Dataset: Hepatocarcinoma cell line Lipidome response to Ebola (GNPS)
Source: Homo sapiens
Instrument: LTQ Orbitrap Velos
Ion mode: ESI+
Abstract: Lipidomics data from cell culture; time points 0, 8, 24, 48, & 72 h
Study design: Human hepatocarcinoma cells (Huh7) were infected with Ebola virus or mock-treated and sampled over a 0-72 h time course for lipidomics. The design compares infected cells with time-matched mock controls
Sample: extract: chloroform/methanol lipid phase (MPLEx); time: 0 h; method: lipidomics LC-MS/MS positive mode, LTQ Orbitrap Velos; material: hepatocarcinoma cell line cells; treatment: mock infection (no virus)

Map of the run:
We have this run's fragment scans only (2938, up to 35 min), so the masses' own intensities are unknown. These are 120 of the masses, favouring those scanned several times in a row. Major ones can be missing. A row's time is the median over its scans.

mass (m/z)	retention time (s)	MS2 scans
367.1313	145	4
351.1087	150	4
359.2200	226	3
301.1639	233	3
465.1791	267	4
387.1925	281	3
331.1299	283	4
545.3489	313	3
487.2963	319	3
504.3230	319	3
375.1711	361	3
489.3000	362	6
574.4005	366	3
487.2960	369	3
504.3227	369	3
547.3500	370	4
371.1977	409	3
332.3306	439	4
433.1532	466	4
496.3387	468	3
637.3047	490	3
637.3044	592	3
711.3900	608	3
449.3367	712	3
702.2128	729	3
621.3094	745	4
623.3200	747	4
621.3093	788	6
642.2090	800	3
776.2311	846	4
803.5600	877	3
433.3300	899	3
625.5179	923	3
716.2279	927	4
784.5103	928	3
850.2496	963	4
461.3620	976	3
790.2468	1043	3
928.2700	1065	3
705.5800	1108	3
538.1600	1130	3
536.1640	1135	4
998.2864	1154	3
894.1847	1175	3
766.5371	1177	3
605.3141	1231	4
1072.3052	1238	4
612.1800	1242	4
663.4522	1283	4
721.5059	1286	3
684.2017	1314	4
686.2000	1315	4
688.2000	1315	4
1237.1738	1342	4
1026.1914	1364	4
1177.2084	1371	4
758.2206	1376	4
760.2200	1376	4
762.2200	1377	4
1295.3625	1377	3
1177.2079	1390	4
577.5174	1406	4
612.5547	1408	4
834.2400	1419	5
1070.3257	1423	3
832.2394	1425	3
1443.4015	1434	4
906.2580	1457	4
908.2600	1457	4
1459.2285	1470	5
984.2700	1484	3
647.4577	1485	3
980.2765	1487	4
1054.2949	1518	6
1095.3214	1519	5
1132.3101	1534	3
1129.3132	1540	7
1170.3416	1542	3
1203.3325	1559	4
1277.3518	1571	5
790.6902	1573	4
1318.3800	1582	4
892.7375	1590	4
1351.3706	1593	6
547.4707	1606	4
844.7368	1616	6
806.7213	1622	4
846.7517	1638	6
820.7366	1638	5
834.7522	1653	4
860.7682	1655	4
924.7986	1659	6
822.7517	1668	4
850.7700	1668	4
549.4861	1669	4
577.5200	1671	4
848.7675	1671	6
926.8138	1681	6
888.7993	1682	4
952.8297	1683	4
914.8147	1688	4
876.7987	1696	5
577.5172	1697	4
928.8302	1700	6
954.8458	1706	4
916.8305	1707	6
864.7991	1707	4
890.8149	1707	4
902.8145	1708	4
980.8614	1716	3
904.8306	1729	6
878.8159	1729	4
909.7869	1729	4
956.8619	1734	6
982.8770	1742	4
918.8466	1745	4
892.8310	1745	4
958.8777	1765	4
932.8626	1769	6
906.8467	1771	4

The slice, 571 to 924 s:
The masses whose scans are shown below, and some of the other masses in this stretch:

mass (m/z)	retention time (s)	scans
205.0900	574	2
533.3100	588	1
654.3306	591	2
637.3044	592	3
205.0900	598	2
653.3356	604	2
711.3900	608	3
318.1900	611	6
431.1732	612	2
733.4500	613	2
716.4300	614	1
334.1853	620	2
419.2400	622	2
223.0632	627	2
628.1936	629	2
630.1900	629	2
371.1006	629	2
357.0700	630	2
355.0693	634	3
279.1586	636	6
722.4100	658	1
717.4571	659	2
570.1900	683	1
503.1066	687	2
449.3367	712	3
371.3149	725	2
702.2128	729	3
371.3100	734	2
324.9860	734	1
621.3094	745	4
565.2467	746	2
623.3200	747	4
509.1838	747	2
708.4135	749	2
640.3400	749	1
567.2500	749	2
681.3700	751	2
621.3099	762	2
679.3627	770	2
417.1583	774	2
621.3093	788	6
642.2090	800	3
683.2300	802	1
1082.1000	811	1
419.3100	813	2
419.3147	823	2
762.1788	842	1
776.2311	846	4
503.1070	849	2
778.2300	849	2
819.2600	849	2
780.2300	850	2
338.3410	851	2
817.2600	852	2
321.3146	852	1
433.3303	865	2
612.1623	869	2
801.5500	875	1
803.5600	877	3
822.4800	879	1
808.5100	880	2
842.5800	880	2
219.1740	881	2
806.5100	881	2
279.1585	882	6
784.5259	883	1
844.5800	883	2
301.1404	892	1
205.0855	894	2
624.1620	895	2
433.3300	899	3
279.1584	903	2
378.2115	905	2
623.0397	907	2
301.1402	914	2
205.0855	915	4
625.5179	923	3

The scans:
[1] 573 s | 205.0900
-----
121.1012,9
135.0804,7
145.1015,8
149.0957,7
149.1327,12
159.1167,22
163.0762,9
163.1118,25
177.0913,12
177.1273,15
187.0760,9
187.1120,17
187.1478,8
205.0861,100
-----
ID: Fragments with one fitting formula: 159.1167 C12H15+. Formula: undetermined. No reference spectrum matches.

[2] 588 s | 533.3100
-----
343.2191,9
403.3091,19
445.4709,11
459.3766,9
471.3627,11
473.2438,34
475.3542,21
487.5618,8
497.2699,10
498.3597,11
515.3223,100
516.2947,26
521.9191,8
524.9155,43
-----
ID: Best ion formula, uncertain: C30H45O8+. This scan alone may not settle the call. Some main peaks are unassigned, so the spectrum may be mixed.

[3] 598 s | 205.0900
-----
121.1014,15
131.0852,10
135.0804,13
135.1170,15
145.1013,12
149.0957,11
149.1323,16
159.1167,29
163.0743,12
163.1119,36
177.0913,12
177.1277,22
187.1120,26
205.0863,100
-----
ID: Fragments with one fitting formula: 159.1167 C12H15+, 131.0852 C10H11+. Formula: undetermined. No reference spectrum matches.

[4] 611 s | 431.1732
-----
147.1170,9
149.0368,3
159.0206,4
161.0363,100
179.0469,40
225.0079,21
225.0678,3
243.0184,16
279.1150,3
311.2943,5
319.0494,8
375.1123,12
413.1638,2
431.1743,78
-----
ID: Best ion formula, uncertain: C20H33O6P2+.
Candidates for C20H32O6P2 [M+H]+, with the chance of each: COP1OCC2(CO1)COP(Oc1ccc(C(C)(C)C)cc1C(C)(C)C)OC2 (in silico): 18% | none of these: 82%
Fragment ions: 431.1743: C20H33O6P2+ (precursor) | 375.1123: C16H25O6P2+ (C4H8 lost) | 319.0494: C12H17O6P2+ | 243.0184: C6H13O6P2+ | 225.0079: C6H11O5P2+ | 161.0363: C6H10O3P+ | 147.1170: C11H15+

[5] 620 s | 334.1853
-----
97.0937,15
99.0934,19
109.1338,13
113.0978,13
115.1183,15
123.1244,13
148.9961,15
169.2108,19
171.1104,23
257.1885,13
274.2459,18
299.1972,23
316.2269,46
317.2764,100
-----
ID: Composition C15H28NO7+; not identified further. This scan alone may not settle the call. Some main peaks are unassigned, so the spectrum may be mixed.

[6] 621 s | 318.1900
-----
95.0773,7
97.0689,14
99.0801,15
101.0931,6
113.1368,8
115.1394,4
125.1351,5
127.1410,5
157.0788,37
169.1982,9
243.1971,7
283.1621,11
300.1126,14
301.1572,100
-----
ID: Composition C15H28NO6+; not identified further. This scan alone may not settle the call. Some main peaks are unassigned, so the spectrum may be mixed.

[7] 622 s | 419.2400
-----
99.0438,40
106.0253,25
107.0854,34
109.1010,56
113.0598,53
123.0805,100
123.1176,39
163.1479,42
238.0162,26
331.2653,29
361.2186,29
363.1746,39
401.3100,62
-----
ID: Fragments with one fitting formula: 163.1479 C12H19+, 123.0805 C8H11O+, 113.0598 C6H9O2+, 109.1010 C8H13+, 107.0854 C8H11+, 99.0438 C5H7O2+. Formula: undetermined. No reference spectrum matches.

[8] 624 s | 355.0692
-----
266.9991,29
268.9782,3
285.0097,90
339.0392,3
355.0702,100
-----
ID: Likely siloxane background ion.

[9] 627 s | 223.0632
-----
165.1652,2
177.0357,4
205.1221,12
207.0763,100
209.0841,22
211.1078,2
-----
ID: Likely siloxane background ion. This scan alone may not settle the call.

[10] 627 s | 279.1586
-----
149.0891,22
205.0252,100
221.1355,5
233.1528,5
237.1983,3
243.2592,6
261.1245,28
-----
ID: Composition C16H23O4+; not identified further. This scan alone may not settle the call. Some main peaks are unassigned, so the spectrum may be mixed.

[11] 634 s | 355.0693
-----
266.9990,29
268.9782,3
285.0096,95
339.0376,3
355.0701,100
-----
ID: Likely siloxane background ion.

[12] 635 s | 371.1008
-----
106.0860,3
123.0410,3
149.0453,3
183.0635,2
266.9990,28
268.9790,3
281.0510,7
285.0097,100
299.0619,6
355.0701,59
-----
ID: Likely siloxane background ion. This scan alone may not settle the call.

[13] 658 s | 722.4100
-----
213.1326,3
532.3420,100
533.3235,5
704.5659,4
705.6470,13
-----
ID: Best ion formula, uncertain: C42H57N3NaO6+. This scan alone may not settle the call.
Candidates for C42H57N3O6 [M+Na]+, with the chance of each: Antioxidant TH-1790, Cc1cc(C(C)(C)C)c(O)c(C)c1Cn1c(=O)n(Cc2c(C)cc(C(C)(C)C)c(O)c2C)c(=O)n(Cc2c(C)cc(C(C)(C)C)c(O)c2C)c1=O: 25% | none of these: 75%
Fragment ions: 533.3235: C32H46NaO5+ | 532.3420: C34H46NO4+

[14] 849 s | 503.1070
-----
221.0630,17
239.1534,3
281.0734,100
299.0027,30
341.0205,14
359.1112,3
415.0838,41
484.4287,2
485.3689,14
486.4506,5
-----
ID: Likely siloxane background ion. This scan alone may not settle the call.

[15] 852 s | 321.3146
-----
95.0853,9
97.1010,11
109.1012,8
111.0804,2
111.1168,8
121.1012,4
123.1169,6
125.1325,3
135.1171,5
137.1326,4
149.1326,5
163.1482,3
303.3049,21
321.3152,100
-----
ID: Level 3: related to the [M+H-H2O]+ ion of Lactobacillic acid, CCCCCCC1CC1CCCCCCCCCC(=O)O, with +C3H6 (+42.0470 Da). Ion formula C22H41O+.
Fragment ions: 321.3152: C22H41O+ (precursor) | 303.3049: C22H39+ (H2O lost) | 163.1482: C12H19+ | 149.1326: C11H17+ | 137.1326: C10H17+ | 135.1171: C10H15+ | 125.1325: C9H17+ | 123.1169: C9H15+ | 121.1012: C9H13+ | 111.1168: C8H15+ | 111.0804: C7H11O+ | 109.1012: C8H13+ | 97.1010: C7H13+ | 95.0853: C7H11+

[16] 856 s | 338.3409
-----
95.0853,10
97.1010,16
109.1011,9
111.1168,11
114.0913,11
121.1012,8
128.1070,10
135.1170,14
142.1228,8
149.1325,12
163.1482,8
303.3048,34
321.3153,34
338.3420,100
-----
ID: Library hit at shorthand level: FA 22:1 amide | C22H43NO | [M+H]+. (fatty acid amide).
Fragment ions: 338.3420: C22H44NO+ (precursor) | 321.3153: C22H41O+ (NH3 lost) | 303.3048: C22H39+ (H2O + NH3 lost) | 163.1482: C12H19+ | 149.1325: C11H17+ | 142.1228: C8H16NO+ | 135.1170: C10H15+ | 128.1070: C7H14NO+ | 121.1012: C9H13+ | 114.0913: C6H12NO+ | 111.1168: C8H15+ | 109.1011: C8H13+ | 97.1010: C7H13+

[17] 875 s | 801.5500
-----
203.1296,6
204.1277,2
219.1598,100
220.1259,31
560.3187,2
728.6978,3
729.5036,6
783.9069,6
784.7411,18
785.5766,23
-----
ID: Ion C48H73N4O6+, likely [M+NH4]+ of C48H69N3O6; structure open. This ion alone may not settle the call.
Fragment ions: 203.1296: C11H15N4+

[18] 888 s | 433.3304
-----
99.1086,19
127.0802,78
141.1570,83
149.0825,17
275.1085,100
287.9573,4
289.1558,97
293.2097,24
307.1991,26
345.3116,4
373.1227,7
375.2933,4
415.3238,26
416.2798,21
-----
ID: Best ion formula, uncertain: C27H45O4+. Some main peaks are unassigned, so the spectrum may be mixed.

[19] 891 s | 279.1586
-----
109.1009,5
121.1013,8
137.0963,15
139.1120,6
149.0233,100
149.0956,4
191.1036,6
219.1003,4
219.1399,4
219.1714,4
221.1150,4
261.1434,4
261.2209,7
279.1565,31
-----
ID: Ion C16H23O4+, likely [M+H]+ of C16H22O4; structure open. Class: Benzene and substituted derivatives.
Candidates for C16H22O4 [M+H]+, with the chance of each: Dibutyl phthalate, CCCCOC(=O)c1ccccc1C(=O)OCCCC: 14% | Octyl hydrogen phthalate, CCCCCCCCOC(=O)c1ccccc1C(=O)O: 4% | Diisobutyl phthalate, CC(C)COC(=O)c1ccccc1C(=O)OCC(C)C: 4% | none of these: 78%
Fragment ions: 279.1565: C16H23O4+ (precursor) | 149.0233: C8H5O3+ | 139.1120: C9H15O+ | 137.0963: C9H13O+ | 121.1013: C9H13+ | 109.1009: C8H13+

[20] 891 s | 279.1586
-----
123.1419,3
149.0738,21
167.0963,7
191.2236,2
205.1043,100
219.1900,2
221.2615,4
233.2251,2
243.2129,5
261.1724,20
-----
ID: Composition C16H23O4+; not identified further. This scan alone may not settle the call. Some main peaks are unassigned, so the spectrum may be mixed.

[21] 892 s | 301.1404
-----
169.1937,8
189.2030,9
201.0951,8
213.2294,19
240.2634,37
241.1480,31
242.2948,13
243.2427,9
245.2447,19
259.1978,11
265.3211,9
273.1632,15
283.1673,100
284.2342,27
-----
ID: Composition C16H22NaO4+; not identified further. This ion alone may not settle the call. Some main peaks are unassigned, so the spectrum may be mixed.

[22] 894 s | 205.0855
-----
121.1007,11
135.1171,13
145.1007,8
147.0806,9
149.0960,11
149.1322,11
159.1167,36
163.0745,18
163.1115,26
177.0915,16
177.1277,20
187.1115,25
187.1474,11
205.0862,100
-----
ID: Best ion formula, uncertain: C12H13O3+. This scan alone may not settle the call.

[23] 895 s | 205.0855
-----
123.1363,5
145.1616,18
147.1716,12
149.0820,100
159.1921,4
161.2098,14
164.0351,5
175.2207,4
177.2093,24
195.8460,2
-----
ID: Best ion formula, uncertain: C12H13O3+. This scan alone may not settle the call. Some main peaks are unassigned, so the spectrum may be mixed.

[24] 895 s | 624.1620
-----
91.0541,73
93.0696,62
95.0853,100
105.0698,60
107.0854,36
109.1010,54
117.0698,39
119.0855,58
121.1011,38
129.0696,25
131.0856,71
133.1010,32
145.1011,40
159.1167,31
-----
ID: Fragments with one fitting formula: 159.1167 C12H15+, 145.1011 C11H13+, 133.1010 C10H13+, 131.0856 C10H11+, 129.0696 C10H9+, 121.1011 C9H13+, 119.0855 C9H11+, 117.0698 C9H9+, 109.1010 C8H13+, 107.0854 C8H11+, 105.0698 C8H9+, 95.0853 C7H11+, 93.0696 C7H9+, 91.0541 C7H7+. Often a marker: 91.0541 (benzyl or tropylium); isomers are possible. Candidate ion formulas, none certain: C20H34NO21+, score 0.17. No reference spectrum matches.

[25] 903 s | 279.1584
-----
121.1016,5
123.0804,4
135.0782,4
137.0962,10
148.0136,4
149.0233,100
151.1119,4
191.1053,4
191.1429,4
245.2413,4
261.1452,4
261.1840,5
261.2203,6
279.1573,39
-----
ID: Ion C16H23O4+, likely [M+H]+ of C16H22O4; structure open. Class: Benzene and substituted derivatives.
Candidates for C16H22O4 [M+H]+, with the chance of each: Dibutyl phthalate, CCCCOC(=O)c1ccccc1C(=O)OCCCC: 9% | Octyl hydrogen phthalate, CCCCCCCCOC(=O)c1ccccc1C(=O)O: 4% | Diisobutyl phthalate, CC(C)COC(=O)c1ccccc1C(=O)OCC(C)C: 4% | none of these: 83%
Fragment ions: 279.1573: C16H23O4+ (precursor) | 149.0233: C8H5O3+ | 137.0962: C9H13O+ | 121.1016: C9H13+

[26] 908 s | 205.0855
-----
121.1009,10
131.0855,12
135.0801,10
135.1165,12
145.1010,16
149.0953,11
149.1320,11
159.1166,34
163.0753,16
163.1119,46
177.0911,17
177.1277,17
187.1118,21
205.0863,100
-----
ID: Best ion formula, uncertain: C12H13O3+. This scan alone may not settle the call.

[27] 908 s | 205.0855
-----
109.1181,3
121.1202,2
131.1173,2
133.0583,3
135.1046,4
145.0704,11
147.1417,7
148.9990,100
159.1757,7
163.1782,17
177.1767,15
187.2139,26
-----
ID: Best ion formula, uncertain: C12H13O3+. This scan alone may not settle the call. Some main peaks are unassigned, so the spectrum may be mixed.

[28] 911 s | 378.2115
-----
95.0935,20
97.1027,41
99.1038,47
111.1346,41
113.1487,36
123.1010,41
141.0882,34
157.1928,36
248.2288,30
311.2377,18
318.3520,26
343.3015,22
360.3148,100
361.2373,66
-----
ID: Formula: undetermined. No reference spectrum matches.

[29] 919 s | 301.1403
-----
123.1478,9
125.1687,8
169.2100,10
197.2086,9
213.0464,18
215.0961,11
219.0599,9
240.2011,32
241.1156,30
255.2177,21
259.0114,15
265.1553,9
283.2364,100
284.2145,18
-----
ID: Best ion formula, uncertain: C16H22NaO4+. Some main peaks are unassigned, so the spectrum may be mixed.

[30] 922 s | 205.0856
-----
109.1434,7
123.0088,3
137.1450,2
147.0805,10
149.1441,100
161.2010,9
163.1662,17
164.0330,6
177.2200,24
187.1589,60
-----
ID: Best ion formula, uncertain: C12H13O3+. This scan alone may not settle the call. Some main peaks are unassigned, so the spectrum may be mixed.

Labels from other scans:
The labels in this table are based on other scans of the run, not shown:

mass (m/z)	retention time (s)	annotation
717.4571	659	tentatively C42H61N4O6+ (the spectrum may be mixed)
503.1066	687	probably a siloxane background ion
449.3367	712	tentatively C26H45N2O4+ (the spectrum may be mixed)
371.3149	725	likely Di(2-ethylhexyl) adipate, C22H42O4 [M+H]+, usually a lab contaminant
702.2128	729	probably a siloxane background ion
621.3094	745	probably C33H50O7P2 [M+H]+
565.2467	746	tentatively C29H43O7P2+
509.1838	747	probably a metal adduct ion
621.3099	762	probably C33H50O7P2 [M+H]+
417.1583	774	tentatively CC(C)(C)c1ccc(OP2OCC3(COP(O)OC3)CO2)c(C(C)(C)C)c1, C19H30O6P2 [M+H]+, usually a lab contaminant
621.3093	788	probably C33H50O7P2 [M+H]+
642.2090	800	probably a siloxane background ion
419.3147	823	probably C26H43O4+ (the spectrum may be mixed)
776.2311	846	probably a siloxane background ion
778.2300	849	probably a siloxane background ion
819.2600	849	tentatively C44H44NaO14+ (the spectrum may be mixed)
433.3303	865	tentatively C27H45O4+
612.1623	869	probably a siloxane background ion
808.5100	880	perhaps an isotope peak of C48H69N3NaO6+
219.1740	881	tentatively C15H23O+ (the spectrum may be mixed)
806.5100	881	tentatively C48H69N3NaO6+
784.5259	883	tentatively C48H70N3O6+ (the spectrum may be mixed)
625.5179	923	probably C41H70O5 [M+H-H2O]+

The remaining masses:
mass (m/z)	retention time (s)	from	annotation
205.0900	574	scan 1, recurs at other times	not assigned (perhaps background, or a peak's tail)
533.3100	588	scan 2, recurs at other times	tentatively C30H45O8+ (the spectrum may be mixed) (perhaps background, or a peak's tail)
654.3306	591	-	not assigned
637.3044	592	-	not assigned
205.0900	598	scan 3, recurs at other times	not assigned (perhaps background, or a peak's tail)
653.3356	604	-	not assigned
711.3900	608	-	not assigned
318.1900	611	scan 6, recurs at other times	probably C15H28NO6+ (the spectrum may be mixed) (perhaps background, or a peak's tail)
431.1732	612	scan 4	tentatively C20H33O6P2+
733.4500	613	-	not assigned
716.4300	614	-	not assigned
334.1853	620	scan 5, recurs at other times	probably C15H28NO7+ (the spectrum may be mixed) (perhaps background, or a peak's tail)
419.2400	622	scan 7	not assigned
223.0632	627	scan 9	probably a siloxane background ion
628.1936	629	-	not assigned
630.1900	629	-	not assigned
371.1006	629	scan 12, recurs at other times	probably a siloxane background ion (perhaps background, or a peak's tail)
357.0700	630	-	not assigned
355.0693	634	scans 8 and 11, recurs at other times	probably a siloxane background ion (perhaps background, or a peak's tail)
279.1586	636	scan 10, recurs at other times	probably C16H23O4+ (the spectrum may be mixed) (perhaps background, or a peak's tail)
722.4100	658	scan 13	tentatively C42H57N3NaO6+
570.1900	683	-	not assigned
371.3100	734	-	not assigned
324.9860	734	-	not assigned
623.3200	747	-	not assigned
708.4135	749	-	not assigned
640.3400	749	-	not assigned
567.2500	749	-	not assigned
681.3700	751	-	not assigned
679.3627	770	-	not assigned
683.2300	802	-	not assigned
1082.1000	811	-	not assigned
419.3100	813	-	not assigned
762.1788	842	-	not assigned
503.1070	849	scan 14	probably a siloxane background ion
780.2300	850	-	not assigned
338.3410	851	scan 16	putatively FA 22:1 amide, C22H43NO [M+H]+, usually a lab contaminant
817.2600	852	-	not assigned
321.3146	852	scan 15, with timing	probably [M+H-NH3]+ of the molecule that gives 338.3410 (putatively FA 22:1 amide), usually a lab contaminant
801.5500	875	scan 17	probably C48H69N3O6 [M+NH4]+
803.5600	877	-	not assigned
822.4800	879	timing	probably [M+K]+ of the molecule that gives 801.5500 (C48H69N3O6)
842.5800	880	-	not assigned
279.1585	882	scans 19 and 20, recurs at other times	probably C16H22O4 [M+H]+ (perhaps background, or a peak's tail)
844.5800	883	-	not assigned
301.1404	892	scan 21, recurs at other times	probably C16H22NaO4+ (the spectrum may be mixed) (perhaps background, or a peak's tail)
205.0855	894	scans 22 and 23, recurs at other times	tentatively C12H13O3+ (perhaps background, or a peak's tail)
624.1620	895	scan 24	not assigned
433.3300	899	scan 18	tentatively C27H45O4+ (the spectrum may be mixed)
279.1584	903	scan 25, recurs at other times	probably C16H22O4 [M+H]+ (perhaps background, or a peak's tail)
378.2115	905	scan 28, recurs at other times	not assigned (perhaps background, or a peak's tail)
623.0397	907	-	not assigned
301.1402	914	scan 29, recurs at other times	tentatively C16H22NaO4+ (the spectrum may be mixed) (perhaps background, or a peak's tail)
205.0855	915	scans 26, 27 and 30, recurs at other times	tentatively C12H13O3+ (perhaps background, or a peak's tail)

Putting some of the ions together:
- At 851 s, 2 masses probably come from one molecule, putatively FA 22:1 amide (C22H43NO), usually a lab contaminant: 338.3410 [M+H]+ and 321.3146 [M+H-NH3]+.
- At 875 s, 2 masses probably come from one molecule, C48H69N3O6: 801.5500 [M+NH4]+ and 822.4800 [M+K]+.